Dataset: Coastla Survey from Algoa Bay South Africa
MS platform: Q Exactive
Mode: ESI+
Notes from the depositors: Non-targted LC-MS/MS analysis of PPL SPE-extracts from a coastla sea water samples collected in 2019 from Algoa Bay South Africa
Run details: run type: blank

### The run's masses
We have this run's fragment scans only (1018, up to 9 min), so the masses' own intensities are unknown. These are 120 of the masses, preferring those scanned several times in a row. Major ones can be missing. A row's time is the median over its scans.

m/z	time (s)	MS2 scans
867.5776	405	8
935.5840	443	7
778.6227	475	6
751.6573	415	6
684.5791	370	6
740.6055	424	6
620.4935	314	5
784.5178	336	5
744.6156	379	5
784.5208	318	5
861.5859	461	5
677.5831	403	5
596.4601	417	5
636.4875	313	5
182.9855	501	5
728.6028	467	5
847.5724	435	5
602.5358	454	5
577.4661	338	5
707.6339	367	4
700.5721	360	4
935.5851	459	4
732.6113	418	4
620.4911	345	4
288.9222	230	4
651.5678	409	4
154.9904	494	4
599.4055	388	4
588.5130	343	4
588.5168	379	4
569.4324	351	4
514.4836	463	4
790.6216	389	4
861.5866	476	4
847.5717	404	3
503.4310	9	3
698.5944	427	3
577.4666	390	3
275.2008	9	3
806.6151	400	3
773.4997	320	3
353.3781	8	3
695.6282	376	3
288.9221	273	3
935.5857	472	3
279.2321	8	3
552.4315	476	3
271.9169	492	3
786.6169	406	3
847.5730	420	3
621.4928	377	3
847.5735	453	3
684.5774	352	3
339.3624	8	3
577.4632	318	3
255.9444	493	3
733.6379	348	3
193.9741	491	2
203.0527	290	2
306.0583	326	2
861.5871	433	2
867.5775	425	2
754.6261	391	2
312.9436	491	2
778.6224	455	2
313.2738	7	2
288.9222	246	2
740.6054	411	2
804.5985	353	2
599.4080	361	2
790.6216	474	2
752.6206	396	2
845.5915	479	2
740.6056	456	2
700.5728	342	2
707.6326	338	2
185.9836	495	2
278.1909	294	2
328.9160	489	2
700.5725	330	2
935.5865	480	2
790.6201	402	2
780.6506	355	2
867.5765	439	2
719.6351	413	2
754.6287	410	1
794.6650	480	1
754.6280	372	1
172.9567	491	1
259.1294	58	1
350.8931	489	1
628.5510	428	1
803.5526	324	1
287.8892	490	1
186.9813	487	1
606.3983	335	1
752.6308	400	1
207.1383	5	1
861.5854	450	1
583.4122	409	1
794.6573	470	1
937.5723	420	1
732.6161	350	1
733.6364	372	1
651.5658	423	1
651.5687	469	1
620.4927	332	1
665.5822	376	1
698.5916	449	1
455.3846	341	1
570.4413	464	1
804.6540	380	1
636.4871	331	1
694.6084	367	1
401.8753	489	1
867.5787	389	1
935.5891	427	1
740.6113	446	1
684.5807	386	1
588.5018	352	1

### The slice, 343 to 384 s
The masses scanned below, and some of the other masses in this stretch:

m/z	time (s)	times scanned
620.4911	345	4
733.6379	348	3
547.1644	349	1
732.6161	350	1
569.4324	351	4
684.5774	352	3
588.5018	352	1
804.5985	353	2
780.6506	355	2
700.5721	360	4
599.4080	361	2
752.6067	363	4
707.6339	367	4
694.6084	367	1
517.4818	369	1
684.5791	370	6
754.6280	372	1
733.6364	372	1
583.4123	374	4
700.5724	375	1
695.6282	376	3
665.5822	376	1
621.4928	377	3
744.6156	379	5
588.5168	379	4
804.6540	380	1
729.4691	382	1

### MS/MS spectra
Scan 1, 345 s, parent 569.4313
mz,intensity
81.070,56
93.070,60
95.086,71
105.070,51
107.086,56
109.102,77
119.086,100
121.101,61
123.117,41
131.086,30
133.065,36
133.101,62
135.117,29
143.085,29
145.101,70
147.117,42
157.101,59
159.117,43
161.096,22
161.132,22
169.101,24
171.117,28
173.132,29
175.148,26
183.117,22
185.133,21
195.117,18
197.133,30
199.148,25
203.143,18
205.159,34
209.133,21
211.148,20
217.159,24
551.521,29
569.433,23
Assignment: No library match. No confident formula. Fragments with one fitting formula: 173.132 C13H17+, 171.117 C13H15+, 169.101 C13H13+, 161.132 C12H17+, 159.117 C12H15+, 157.101 C12H13+, 147.117 C11H15+, 145.101 C11H13+, 143.085 C11H11+, 133.101 C10H13+, 131.086 C10H11+, 119.086 C9H11+, 109.102 C8H13+, 107.086 C8H11+, 105.070 C8H9+, 95.086 C7H11+, 93.070 C7H9+, 81.070 C6H9+.

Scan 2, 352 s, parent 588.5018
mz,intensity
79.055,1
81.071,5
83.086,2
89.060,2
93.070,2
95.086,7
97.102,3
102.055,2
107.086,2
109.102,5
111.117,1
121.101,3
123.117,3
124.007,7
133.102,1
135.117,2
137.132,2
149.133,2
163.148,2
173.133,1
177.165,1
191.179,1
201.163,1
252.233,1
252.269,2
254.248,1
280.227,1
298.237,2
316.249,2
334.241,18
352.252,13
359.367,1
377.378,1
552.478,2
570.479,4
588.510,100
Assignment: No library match. Ranked ion formulas (unconfirmed): C34H70NO4S+, score 0.21. Fragments with one fitting formula: 163.148 C12H19+, 149.133 C11H17+, 137.132 C10H17+, 133.102 C10H13+, 111.117 C8H15+, 109.102 C8H13+, 107.086 C8H11+, 102.055 C4H8NO2+, 97.102 C7H13+, 95.086 C7H11+, 93.070 C7H9+, 89.060 C4H9O2+, 83.086 C6H11+, 81.071 C6H9+.

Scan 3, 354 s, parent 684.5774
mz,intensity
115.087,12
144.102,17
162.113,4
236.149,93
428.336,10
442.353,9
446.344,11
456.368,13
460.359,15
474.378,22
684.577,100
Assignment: Fragments are those of a DGTS or DGTA betaine lipid. Mass fits DGTS 30:0, C40H77NO7, as [M+H]+.
Fragment ions:
m/z 144.102 C7H14NO2+
m/z 162.113 C7H16NO3+
m/z 236.149 C10H22NO5+
m/z 442.353 C25H48NO5+
m/z 456.368 C26H50NO5+
m/z 474.378 C26H52NO6+
m/z 684.577 C40H78NO7+ (precursor)

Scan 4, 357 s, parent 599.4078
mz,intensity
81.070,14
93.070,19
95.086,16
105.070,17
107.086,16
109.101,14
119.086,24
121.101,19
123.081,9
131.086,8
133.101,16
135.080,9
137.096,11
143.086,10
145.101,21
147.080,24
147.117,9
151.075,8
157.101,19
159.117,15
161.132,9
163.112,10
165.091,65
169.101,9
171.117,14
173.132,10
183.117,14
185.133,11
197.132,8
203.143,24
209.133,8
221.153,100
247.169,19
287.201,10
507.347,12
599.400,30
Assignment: Best ion formula, uncertain: C40H55O4+.
Fragment ions:
m/z 81.070 C6H9+
m/z 93.070 C7H9+
m/z 95.086 C7H11+
m/z 105.070 C8H9+
m/z 107.086 C8H11+
m/z 109.101 C8H13+
m/z 119.086 C9H11+
m/z 123.081 C8H11O+
m/z 131.086 C10H11+
m/z 133.101 C10H13+
m/z 135.080 C9H11O+
m/z 137.096 C9H13O+
m/z 143.086 C11H11+
m/z 145.101 C11H13+
m/z 147.080 C10H11O+
m/z 147.117 C11H15+
m/z 151.075 C9H11O2+
m/z 157.101 C12H13+
m/z 159.117 C12H15+
m/z 161.132 C12H17+
m/z 163.112 C11H15O+
m/z 165.091 C10H13O2+
m/z 169.101 C13H13+
m/z 171.117 C13H15+
m/z 173.132 C13H17+
m/z 183.117 C14H15+
m/z 185.133 C14H17+
m/z 197.132 C15H17+
m/z 203.143 C14H19O+
m/z 209.133 C16H17+
m/z 221.153 C14H21O2+
m/z 247.169 C16H23O2+
m/z 287.201 C19H27O2+
m/z 507.347 C33H47O4+ loss of C7H8

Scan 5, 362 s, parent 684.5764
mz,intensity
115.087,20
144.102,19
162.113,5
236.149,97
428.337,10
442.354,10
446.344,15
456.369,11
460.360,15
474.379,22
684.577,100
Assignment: Fragments are those of a DGTS or DGTA betaine lipid. Mass fits DGTS 30:0, C40H77NO7, as [M+H]+.
Fragment ions:
m/z 144.102 C7H14NO2+
m/z 162.113 C7H16NO3+
m/z 236.149 C10H22NO5+
m/z 428.337 C24H46NO5+
m/z 442.354 C25H48NO5+
m/z 456.369 C26H50NO5+
m/z 474.379 C26H52NO6+
m/z 684.577 C40H78NO7+ (precursor)

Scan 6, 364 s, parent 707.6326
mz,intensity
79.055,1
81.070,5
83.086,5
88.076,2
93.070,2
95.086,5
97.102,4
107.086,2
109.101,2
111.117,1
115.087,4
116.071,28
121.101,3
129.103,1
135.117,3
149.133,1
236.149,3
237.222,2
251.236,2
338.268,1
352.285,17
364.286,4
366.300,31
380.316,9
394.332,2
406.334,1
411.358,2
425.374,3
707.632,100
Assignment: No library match. No confident formula. Fragments with one fitting formula: 116.071 C5H10NO2+, 115.087 C5H11N2O+, 109.101 C8H13+, 107.086 C8H11+, 97.102 C7H13+, 95.086 C7H11+, 93.070 C7H9+, 88.076 C4H10NO+, 83.086 C6H11+, 81.070 C6H9+.

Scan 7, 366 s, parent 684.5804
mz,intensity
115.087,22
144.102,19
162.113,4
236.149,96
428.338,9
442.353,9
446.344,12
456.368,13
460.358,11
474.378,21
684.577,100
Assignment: Ion C40H78NO7+, likely [M+H]+ of C40H77NO7; structure open. Likely class: Glycerolipids.
Fragment ions:
m/z 144.102 C7H14NO2+
m/z 162.113 C7H16NO3+
m/z 236.149 C10H22NO5+
m/z 428.338 C24H46NO5+
m/z 442.353 C25H48NO5+
m/z 456.368 C26H50NO5+
m/z 474.378 C26H52NO6+
m/z 684.577 C40H78NO7+ (precursor)

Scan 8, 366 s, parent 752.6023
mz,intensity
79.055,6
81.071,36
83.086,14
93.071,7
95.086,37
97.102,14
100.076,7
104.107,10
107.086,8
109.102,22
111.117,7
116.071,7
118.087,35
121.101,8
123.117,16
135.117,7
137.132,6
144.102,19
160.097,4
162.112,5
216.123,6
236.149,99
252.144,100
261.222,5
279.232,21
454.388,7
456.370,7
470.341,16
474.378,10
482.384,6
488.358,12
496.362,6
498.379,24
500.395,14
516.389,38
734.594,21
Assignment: Best formula C44H81NO8 as [M+H]+; not identified further.
Fragment ions:
m/z 79.055 C6H7+
m/z 81.071 C6H9+
m/z 83.086 C6H11+
m/z 93.071 C7H9+
m/z 95.086 C7H11+
m/z 97.102 C7H13+
m/z 100.076 C5H10NO+
m/z 104.107 C5H14NO+
m/z 107.086 C8H11+
m/z 109.102 C8H13+
m/z 111.117 C8H15+
m/z 116.071 C5H10NO2+
m/z 118.087 C5H12NO2+
m/z 137.132 C10H17+
m/z 144.102 C7H14NO2+
m/z 160.097 C7H14NO3+
m/z 162.112 C7H16NO3+
m/z 216.123 C10H18NO4+
m/z 236.149 C10H22NO5+
m/z 252.144 C10H22NO6+
m/z 261.222 C18H29O+
m/z 279.232 C18H31O2+
m/z 454.388 C27H52NO4+
m/z 456.370 C26H50NO5+
m/z 482.384 C28H52NO5+
m/z 488.358 C26H50NO7+
m/z 498.379 C28H52NO6+
m/z 500.395 C28H54NO6+
m/z 516.389 C28H54NO7+
m/z 734.594 C44H80NO7+ loss of H2O

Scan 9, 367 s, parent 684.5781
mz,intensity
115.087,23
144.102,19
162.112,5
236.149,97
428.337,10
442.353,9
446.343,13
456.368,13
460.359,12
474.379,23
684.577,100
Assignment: Fragments are those of a DGTS or DGTA betaine lipid. Mass fits DGTS 30:0, C40H77NO7, as [M+H]+.
Fragment ions:
m/z 144.102 C7H14NO2+
m/z 162.112 C7H16NO3+
m/z 236.149 C10H22NO5+
m/z 428.337 C24H46NO5+
m/z 442.353 C25H48NO5+
m/z 456.368 C26H50NO5+
m/z 474.379 C26H52NO6+
m/z 684.577 C40H78NO7+ (precursor)

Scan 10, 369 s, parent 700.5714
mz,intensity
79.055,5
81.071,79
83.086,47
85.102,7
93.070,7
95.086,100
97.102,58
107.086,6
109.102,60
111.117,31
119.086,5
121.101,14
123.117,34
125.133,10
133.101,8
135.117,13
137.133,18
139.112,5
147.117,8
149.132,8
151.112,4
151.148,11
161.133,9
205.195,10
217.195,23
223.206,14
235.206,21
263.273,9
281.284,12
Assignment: Best formula C40H77NO8 as [M+H]+; not identified further.
Fragment ions:
m/z 79.055 C6H7+
m/z 81.071 C6H9+
m/z 83.086 C6H11+
m/z 85.102 C6H13+
m/z 93.070 C7H9+
m/z 95.086 C7H11+
m/z 97.102 C7H13+
m/z 107.086 C8H11+
m/z 109.102 C8H13+
m/z 111.117 C8H15+
m/z 119.086 C9H11+
m/z 125.133 C9H17+
m/z 133.101 C10H13+
m/z 137.133 C10H17+
m/z 139.112 C9H15O+
m/z 147.117 C11H15+
m/z 149.132 C11H17+
m/z 151.112 C10H15O+
m/z 151.148 C11H19+
m/z 161.133 C12H17+
m/z 205.195 C15H25+
m/z 217.195 C16H25+
m/z 223.206 C15H27O+
m/z 235.206 C16H27O+
m/z 263.273 C19H35+
m/z 281.284 C19H37O+

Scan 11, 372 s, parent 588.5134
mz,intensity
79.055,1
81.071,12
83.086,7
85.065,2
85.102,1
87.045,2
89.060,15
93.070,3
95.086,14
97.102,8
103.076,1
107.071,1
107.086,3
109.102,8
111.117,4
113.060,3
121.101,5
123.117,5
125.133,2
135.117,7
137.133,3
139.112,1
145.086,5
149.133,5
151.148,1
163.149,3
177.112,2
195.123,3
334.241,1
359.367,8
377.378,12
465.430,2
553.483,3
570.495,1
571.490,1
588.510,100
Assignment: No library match. No confident formula. Fragments with one fitting formula: 163.149 C12H19+, 151.148 C11H19+, 149.133 C11H17+, 145.086 C7H13O3+, 137.133 C10H17+, 125.133 C9H17+, 113.060 C6H9O2+, 111.117 C8H15+, 109.102 C8H13+, 107.086 C8H11+, 107.071 C4H11O3+, 103.076 C5H11O2+, 97.102 C7H13+, 95.086 C7H11+, 93.070 C7H9+, 89.060 C4H9O2+, 87.045 C4H7O2+, 85.102 C6H13+, 85.065 C5H9O+, 83.086 C6H11+, 81.071 C6H9+, 79.055 C6H7+.

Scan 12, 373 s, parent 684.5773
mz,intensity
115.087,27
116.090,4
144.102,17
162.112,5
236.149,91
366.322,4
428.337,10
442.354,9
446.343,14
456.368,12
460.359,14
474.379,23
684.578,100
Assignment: [M+H]+ of DGTS 30:0, C40H77NO7 (rule-based lipid annotation).
Fragment ions:
m/z 144.102 C7H14NO2+
m/z 162.112 C7H16NO3+
m/z 236.149 C10H22NO5+
m/z 428.337 C24H46NO5+
m/z 442.354 C25H48NO5+
m/z 456.368 C26H50NO5+
m/z 474.379 C26H52NO6+
m/z 684.578 C40H78NO7+ (precursor)

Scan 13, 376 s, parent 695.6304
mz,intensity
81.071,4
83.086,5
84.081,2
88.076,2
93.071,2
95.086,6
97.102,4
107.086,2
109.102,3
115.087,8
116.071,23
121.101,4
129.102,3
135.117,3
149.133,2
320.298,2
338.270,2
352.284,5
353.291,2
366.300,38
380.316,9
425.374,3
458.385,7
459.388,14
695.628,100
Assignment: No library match. No confident formula. Fragments with one fitting formula: 129.102 C6H13N2O+, 116.071 C5H10NO2+, 115.087 C5H11N2O+, 109.102 C8H13+, 97.102 C7H13+, 95.086 C7H11+, 84.081 C5H10N+, 83.086 C6H11+, 81.071 C6H9+.

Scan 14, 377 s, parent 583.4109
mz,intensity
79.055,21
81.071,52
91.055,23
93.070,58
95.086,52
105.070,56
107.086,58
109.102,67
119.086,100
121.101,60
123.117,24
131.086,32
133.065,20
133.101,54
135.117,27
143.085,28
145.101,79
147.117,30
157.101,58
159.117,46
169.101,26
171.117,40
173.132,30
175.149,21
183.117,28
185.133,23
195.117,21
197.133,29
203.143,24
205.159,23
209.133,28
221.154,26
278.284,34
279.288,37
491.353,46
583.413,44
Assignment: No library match. Ranked ion formulas (unconfirmed): C35H55N2O5+, score 0.20. Fragments with one fitting formula: 173.132 C13H17+, 171.117 C13H15+, 169.101 C13H13+, 159.117 C12H15+, 157.101 C12H13+, 147.117 C11H15+, 145.101 C11H13+, 143.085 C11H11+, 133.101 C10H13+, 131.086 C10H11+, 119.086 C9H11+, 109.102 C8H13+, 107.086 C8H11+, 105.070 C8H9+, 95.086 C7H11+, 93.070 C7H9+, 91.055 C7H7+, 81.071 C6H9+, 79.055 C6H7+.

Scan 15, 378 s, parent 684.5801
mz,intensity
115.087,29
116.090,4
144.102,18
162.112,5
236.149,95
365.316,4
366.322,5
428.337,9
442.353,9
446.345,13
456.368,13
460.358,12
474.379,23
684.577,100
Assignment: Ion C40H78NO7+, likely [M+H]+ of C40H77NO7; structure open. Likely class: Glycerolipids.
Fragment ions:
m/z 144.102 C7H14NO2+
m/z 162.112 C7H16NO3+
m/z 236.149 C10H22NO5+
m/z 428.337 C24H46NO5+
m/z 442.353 C25H48NO5+
m/z 456.368 C26H50NO5+
m/z 474.379 C26H52NO6+
m/z 684.577 C40H78NO7+ (precursor)

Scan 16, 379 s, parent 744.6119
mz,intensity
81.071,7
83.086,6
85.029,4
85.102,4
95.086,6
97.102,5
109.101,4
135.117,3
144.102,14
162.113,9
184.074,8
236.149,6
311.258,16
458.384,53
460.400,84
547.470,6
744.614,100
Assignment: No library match. Ranked ion formulas (unconfirmed): C46H82NO6+, score 0.82. Assuming C46H82NO6+: fragment formulas: 460.400 C26H54NO5+, 458.384 C26H52NO5+, 311.258 C19H35O3+, 236.149 C10H22NO5+, 162.113 C7H16NO3+, 109.101 C8H13+, 97.102 C7H13+, 95.086 C7H11+, 85.102 C6H13+, 85.029 C4H5O2+, 83.086 C6H11+, 81.071 C6H9+.

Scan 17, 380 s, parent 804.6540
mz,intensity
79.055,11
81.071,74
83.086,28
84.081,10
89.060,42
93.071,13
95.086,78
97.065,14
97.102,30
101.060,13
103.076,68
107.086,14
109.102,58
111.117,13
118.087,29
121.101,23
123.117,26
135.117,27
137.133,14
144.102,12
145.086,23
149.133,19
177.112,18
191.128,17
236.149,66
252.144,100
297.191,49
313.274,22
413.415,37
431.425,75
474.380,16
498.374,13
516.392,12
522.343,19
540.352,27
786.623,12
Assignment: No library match. No confident formula. Fragments with one fitting formula: 149.133 C11H17+, 145.086 C7H13O3+, 144.102 C7H14NO2+, 137.133 C10H17+, 118.087 C5H12NO2+, 111.117 C8H15+, 109.102 C8H13+, 107.086 C8H11+, 103.076 C5H11O2+, 101.060 C5H9O2+, 97.102 C7H13+, 97.065 C6H9O+, 95.086 C7H11+, 93.071 C7H9+, 89.060 C4H9O2+, 84.081 C5H10N+, 83.086 C6H11+, 81.071 C6H9+, 79.055 C6H7+.

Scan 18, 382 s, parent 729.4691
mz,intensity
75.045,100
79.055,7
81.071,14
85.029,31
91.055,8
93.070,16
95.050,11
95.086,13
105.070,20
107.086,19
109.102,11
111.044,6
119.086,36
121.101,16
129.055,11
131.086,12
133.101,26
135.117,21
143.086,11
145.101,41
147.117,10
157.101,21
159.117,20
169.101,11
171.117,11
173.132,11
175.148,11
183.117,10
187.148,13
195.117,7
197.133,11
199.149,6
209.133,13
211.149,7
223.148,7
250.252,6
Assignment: Best ion formula, uncertain: C46H65O7+.
Fragment ions:
m/z 75.045 C3H7O2+
m/z 79.055 C6H7+
m/z 81.071 C6H9+
m/z 85.029 C4H5O2+
m/z 91.055 C7H7+
m/z 93.070 C7H9+
m/z 95.050 C6H7O+
m/z 95.086 C7H11+
m/z 105.070 C8H9+
m/z 107.086 C8H11+
m/z 109.102 C8H13+
m/z 111.044 C6H7O2+
m/z 119.086 C9H11+
m/z 129.055 C6H9O3+
m/z 131.086 C10H11+
m/z 133.101 C10H13+
m/z 143.086 C11H11+
m/z 145.101 C11H13+
m/z 147.117 C11H15+
m/z 157.101 C12H13+
m/z 159.117 C12H15+
m/z 169.101 C13H13+
m/z 171.117 C13H15+
m/z 173.132 C13H17+
m/z 175.148 C13H19+
m/z 183.117 C14H15+
m/z 187.148 C14H19+
m/z 195.117 C15H15+
m/z 197.133 C15H17+
m/z 199.149 C15H19+
m/z 209.133 C16H17+
m/z 211.149 C16H19+
m/z 223.148 C17H19+

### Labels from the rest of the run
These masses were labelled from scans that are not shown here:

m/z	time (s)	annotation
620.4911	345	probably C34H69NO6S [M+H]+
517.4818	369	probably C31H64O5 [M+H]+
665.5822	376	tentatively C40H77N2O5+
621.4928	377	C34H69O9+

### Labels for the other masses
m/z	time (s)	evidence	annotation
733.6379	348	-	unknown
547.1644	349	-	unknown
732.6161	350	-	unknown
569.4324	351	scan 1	unknown
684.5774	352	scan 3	DGTS 30:0, C40H77NO7 [M+H]+
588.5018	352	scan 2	unknown
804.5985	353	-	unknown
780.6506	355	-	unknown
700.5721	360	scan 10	probably C40H77NO8 [M+H]+
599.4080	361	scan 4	tentatively C40H55O4+
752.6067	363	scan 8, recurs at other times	probably C44H81NO8 [M+H]+ (perhaps background, or a peak's tail)
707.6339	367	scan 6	unknown
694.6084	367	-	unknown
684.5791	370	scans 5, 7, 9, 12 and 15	DGTS 30:0, C40H77NO7 [M+H]+
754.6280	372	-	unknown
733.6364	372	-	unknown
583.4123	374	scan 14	unknown
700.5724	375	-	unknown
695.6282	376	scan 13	unknown
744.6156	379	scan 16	unknown
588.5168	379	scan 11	unknown
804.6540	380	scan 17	unknown
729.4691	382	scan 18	tentatively C46H65O7+